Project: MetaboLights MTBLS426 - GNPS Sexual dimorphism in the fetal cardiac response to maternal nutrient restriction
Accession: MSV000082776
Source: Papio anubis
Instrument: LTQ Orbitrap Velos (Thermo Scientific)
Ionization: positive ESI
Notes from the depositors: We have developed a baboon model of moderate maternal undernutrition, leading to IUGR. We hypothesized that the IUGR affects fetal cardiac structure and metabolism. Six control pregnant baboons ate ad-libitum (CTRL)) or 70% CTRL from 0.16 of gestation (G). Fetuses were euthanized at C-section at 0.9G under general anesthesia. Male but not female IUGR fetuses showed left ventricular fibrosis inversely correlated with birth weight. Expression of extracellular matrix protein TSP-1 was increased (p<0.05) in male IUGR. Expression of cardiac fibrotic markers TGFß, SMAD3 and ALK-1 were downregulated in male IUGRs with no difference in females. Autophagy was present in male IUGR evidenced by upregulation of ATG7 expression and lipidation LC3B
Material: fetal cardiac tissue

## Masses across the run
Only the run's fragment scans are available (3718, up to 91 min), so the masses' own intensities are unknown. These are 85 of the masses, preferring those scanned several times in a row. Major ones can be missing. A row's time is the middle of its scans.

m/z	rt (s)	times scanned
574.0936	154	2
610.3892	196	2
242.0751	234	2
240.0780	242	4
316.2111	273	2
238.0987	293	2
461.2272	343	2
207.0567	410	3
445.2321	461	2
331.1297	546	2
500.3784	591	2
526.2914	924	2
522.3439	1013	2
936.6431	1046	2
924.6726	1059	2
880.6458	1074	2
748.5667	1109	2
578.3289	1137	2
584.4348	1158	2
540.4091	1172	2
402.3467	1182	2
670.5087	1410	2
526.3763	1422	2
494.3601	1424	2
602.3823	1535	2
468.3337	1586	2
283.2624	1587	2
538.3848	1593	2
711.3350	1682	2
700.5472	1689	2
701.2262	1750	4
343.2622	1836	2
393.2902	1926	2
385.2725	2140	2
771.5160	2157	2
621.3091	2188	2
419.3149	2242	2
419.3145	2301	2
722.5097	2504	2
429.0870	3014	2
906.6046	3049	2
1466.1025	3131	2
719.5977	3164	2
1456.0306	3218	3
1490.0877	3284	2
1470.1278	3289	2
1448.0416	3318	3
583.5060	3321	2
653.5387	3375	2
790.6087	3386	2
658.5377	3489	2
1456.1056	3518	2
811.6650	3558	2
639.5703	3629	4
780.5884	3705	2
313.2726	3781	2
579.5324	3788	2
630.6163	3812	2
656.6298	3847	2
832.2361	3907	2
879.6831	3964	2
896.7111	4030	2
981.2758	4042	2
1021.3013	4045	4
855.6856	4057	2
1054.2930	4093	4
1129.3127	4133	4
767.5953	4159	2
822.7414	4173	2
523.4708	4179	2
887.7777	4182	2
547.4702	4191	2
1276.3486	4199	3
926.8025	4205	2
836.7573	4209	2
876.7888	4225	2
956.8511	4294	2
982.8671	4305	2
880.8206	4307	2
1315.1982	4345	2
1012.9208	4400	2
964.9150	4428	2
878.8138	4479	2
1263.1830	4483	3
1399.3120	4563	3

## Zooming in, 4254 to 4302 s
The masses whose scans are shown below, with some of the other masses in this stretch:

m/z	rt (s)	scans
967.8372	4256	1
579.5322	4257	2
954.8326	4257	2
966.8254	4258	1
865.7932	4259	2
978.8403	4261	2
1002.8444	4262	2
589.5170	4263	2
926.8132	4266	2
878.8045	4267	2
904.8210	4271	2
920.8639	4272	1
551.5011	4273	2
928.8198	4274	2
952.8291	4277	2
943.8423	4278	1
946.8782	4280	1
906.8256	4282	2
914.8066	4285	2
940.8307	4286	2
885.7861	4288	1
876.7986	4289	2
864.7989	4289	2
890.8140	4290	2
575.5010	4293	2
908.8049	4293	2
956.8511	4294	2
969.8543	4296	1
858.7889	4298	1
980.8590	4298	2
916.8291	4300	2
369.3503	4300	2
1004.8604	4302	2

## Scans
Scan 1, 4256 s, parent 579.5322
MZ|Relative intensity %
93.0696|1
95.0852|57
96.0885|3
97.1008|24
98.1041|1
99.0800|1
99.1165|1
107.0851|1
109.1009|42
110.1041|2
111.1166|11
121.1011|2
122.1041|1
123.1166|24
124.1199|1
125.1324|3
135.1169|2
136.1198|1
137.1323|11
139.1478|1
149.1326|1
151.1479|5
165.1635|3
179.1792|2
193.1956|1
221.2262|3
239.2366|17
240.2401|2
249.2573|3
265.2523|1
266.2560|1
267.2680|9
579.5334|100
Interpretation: Tentative composition C37H71O4+.
Assigned peaks:
95.0852 C7H11+
97.1008 C7H13+
109.1009 C8H13+
111.1166 C8H15+
123.1166 C9H15+
125.1324 C9H17+
137.1323 C10H17+
151.1479 C11H19+
165.1635 C12H21+
221.2262 C16H29+
239.2366 C16H31O+
249.2573 C18H33+
267.2680 C18H35O+
579.5334 C37H71O4+ (precursor)

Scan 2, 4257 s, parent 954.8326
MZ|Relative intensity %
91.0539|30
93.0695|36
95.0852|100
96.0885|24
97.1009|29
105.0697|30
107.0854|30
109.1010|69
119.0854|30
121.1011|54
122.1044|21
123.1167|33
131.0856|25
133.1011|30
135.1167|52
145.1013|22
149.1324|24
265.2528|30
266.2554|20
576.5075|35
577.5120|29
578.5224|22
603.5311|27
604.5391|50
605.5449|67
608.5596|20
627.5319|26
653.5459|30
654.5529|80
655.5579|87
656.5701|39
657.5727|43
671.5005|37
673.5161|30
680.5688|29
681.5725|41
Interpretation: Small ions: 149.1324 C11H17+, 145.1013 C11H13+, 135.1167 C10H15+, 133.1011 C10H13+, 131.0856 C10H11+, 123.1167 C9H15+, 121.1011 C9H13+, 119.0854 C9H11+, 109.1010 C8H13+, 107.0854 C8H11+, 105.0697 C8H9+, 97.1009 C7H13+, 95.0852 C7H11+, 93.0695 C7H9+, 91.0539 C7H7+. No formula scored well. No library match.

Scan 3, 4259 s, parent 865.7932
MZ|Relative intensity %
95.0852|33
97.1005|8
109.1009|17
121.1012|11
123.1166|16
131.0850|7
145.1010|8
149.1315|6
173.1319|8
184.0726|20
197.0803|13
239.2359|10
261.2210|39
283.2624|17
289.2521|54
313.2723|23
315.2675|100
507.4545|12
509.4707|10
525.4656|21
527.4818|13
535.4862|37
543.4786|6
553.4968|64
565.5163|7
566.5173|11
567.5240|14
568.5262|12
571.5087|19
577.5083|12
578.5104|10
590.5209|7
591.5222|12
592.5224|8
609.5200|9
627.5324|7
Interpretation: Tentative composition C53H105N2O6+. This ion alone may not settle the call. Confidence 0.74.
Assigned peaks:
95.0852 C7H11+
97.1005 C7H13+
109.1009 C8H13+
121.1012 C9H13+
123.1166 C9H15+
131.0850 C10H11+
145.1010 C11H13+
149.1315 C11H17+
173.1319 C13H17+
197.0803 C10H13O4+
239.2359 C16H31O+
261.2210 C18H29O+
283.2624 C18H35O2+
289.2521 C20H33O+
313.2723 C19H37O3+
315.2675 C22H35O+
565.5163 C36H69O4+
568.5262 C35H70NO4+
577.5083 C36H67NO4+•
578.5104 C36H68NO4+
591.5222 C37H69NO4+•
609.5200 C36H69N2O5+
627.5324 C36H71N2O6+

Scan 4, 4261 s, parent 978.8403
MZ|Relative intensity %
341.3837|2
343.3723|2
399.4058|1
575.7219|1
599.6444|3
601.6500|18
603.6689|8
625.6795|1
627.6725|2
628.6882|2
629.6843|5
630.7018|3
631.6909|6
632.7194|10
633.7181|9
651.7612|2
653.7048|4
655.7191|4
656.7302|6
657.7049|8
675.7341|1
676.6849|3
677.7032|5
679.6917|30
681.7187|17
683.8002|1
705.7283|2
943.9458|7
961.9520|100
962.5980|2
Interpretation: Ion formula C63H112NO6+; adduct and structure open. This scan alone may not settle the call. Much of the strong signal is not assigned to this ion.

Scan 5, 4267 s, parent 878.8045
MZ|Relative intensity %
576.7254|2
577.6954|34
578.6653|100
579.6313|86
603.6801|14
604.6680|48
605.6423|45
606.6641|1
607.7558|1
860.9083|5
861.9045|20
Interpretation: Tentative composition C55H106NO6+. What was isolated is the M+2 isotope of that ion.

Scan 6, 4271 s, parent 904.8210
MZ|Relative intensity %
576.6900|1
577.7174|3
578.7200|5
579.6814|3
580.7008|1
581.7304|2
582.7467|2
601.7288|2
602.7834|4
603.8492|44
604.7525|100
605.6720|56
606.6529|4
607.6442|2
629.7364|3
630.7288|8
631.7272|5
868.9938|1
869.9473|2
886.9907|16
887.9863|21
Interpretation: Tentative composition C57H108NO6+. What was isolated is the M+2 isotope of that ion.

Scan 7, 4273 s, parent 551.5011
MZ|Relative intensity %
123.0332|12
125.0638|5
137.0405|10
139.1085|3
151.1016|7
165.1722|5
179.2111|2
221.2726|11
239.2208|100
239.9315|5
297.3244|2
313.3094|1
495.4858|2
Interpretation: Ion formula C35H67O4+; adduct and structure open. This scan alone may not settle the call. Much of the strong signal is not assigned to this ion.

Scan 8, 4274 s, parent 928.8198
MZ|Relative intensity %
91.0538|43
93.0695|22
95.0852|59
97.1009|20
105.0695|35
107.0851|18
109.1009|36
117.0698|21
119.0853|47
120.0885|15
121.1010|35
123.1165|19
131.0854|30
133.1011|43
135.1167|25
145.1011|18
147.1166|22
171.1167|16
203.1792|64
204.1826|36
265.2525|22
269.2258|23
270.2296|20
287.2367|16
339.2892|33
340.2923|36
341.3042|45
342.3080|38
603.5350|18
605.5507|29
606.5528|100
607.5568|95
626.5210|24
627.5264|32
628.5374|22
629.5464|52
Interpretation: Tentative composition C59H108NO6+. What was isolated is the M+2 isotope of that ion. Confidence 0.78.

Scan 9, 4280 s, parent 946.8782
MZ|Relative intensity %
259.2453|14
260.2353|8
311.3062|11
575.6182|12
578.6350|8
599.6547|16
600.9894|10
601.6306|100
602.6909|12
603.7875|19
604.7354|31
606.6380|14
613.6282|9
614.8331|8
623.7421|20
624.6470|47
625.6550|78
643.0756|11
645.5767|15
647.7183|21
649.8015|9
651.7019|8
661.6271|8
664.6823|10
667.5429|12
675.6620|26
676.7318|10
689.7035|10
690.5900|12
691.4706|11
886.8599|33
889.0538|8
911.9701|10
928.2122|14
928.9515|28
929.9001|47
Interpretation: Tentative composition C60H116NO6+.

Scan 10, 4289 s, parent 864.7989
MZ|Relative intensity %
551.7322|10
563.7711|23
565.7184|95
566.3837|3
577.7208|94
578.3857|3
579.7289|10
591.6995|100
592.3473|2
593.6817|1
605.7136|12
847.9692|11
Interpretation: Ion formula C54H106NO6+; adduct and structure open. This scan alone may not settle the call.

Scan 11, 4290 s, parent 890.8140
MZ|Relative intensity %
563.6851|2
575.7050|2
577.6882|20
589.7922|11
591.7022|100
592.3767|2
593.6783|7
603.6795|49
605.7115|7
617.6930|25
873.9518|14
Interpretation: Ion formula C56H108NO6+; adduct and structure open. This scan alone may not settle the call.

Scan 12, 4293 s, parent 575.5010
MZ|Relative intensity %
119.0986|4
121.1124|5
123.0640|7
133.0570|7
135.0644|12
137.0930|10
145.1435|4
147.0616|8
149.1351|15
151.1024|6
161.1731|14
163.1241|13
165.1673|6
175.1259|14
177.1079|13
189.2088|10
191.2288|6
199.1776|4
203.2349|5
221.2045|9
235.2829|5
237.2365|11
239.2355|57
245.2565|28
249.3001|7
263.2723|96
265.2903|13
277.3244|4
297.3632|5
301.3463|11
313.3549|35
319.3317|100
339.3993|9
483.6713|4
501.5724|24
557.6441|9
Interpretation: Tentative composition C37H67O4+. Much of the strong signal is not assigned to this ion.

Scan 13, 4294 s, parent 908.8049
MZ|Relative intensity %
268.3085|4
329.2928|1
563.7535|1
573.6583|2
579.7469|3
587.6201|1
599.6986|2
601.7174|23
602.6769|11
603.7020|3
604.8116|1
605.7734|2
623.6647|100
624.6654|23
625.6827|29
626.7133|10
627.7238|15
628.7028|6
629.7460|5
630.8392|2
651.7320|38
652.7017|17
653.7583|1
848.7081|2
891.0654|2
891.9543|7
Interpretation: Tentative composition C59H106NO5+. This ion alone may not settle the call.

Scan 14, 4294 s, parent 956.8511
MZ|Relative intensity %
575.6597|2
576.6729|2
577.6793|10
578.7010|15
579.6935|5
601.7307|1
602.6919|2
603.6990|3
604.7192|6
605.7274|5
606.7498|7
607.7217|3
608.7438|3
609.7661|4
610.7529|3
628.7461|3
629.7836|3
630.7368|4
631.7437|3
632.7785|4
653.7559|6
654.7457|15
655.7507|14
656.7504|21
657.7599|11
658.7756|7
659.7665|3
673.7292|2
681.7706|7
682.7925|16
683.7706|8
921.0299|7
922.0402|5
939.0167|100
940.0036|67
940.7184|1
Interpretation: Tentative composition C61H112NO6+. What was isolated is the M+2 isotope of that ion.

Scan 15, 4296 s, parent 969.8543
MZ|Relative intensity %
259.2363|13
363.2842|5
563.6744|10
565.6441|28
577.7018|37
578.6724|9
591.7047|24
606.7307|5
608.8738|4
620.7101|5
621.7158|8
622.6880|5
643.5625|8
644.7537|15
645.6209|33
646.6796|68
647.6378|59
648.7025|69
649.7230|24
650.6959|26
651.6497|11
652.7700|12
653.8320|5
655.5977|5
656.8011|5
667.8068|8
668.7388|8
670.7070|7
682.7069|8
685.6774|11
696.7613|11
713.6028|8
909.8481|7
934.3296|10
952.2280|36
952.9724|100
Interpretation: Tentative composition C61H113N2O6+. This ion alone may not settle the call.

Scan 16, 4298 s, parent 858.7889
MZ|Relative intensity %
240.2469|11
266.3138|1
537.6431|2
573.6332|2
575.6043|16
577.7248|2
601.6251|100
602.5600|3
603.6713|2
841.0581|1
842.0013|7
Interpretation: Tentative composition C55H104NO5+.
Assigned peaks:
601.6251 C42H81O+

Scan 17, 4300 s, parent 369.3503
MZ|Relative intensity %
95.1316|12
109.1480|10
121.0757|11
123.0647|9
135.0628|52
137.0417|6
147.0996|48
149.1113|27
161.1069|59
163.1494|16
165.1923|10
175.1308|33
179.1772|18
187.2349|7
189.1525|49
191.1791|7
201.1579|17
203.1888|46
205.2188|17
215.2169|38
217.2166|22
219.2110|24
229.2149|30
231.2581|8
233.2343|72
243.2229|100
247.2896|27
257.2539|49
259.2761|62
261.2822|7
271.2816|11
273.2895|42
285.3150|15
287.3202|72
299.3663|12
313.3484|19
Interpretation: Ion formula C27H45+; adduct and structure open. This scan alone may not settle the call. Much of the strong signal is not assigned to this ion.

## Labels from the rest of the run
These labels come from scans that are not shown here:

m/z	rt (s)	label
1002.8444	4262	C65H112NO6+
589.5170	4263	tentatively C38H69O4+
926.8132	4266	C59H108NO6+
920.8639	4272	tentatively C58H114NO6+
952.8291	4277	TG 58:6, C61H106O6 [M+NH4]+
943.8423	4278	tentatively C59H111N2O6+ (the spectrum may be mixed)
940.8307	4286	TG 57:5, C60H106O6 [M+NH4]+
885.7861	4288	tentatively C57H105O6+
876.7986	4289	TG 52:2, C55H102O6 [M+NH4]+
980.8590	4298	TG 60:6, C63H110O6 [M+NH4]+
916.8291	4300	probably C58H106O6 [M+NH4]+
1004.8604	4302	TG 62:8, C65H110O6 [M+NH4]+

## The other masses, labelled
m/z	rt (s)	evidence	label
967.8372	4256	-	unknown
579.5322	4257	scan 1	tentatively C37H71O4+
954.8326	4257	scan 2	unknown
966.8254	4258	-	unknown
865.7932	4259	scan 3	tentatively C53H105N2O6+
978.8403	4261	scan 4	probably C63H112NO6+ (the spectrum may be mixed)
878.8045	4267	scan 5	perhaps an isotope peak of C55H106NO6+
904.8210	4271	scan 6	perhaps an isotope peak of C57H108NO6+
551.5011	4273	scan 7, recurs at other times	probably C35H67O4+ (the spectrum may be mixed) (perhaps background, or a peak's tail)
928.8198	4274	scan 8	perhaps an isotope peak of C59H108NO6+
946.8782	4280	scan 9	tentatively C60H116NO6+
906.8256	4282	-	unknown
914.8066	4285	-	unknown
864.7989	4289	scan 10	probably C54H106NO6+
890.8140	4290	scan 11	probably C56H108NO6+
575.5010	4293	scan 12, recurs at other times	tentatively C37H67O4+ (the spectrum may be mixed) (perhaps background, or a peak's tail)
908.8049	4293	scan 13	tentatively C59H106NO5+
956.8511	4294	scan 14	perhaps an isotope peak of C61H112NO6+
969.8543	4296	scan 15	tentatively C61H113N2O6+
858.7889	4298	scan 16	tentatively C55H104NO5+
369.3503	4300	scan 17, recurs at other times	probably C27H45+ (the spectrum may be mixed) (perhaps background, or a peak's tail)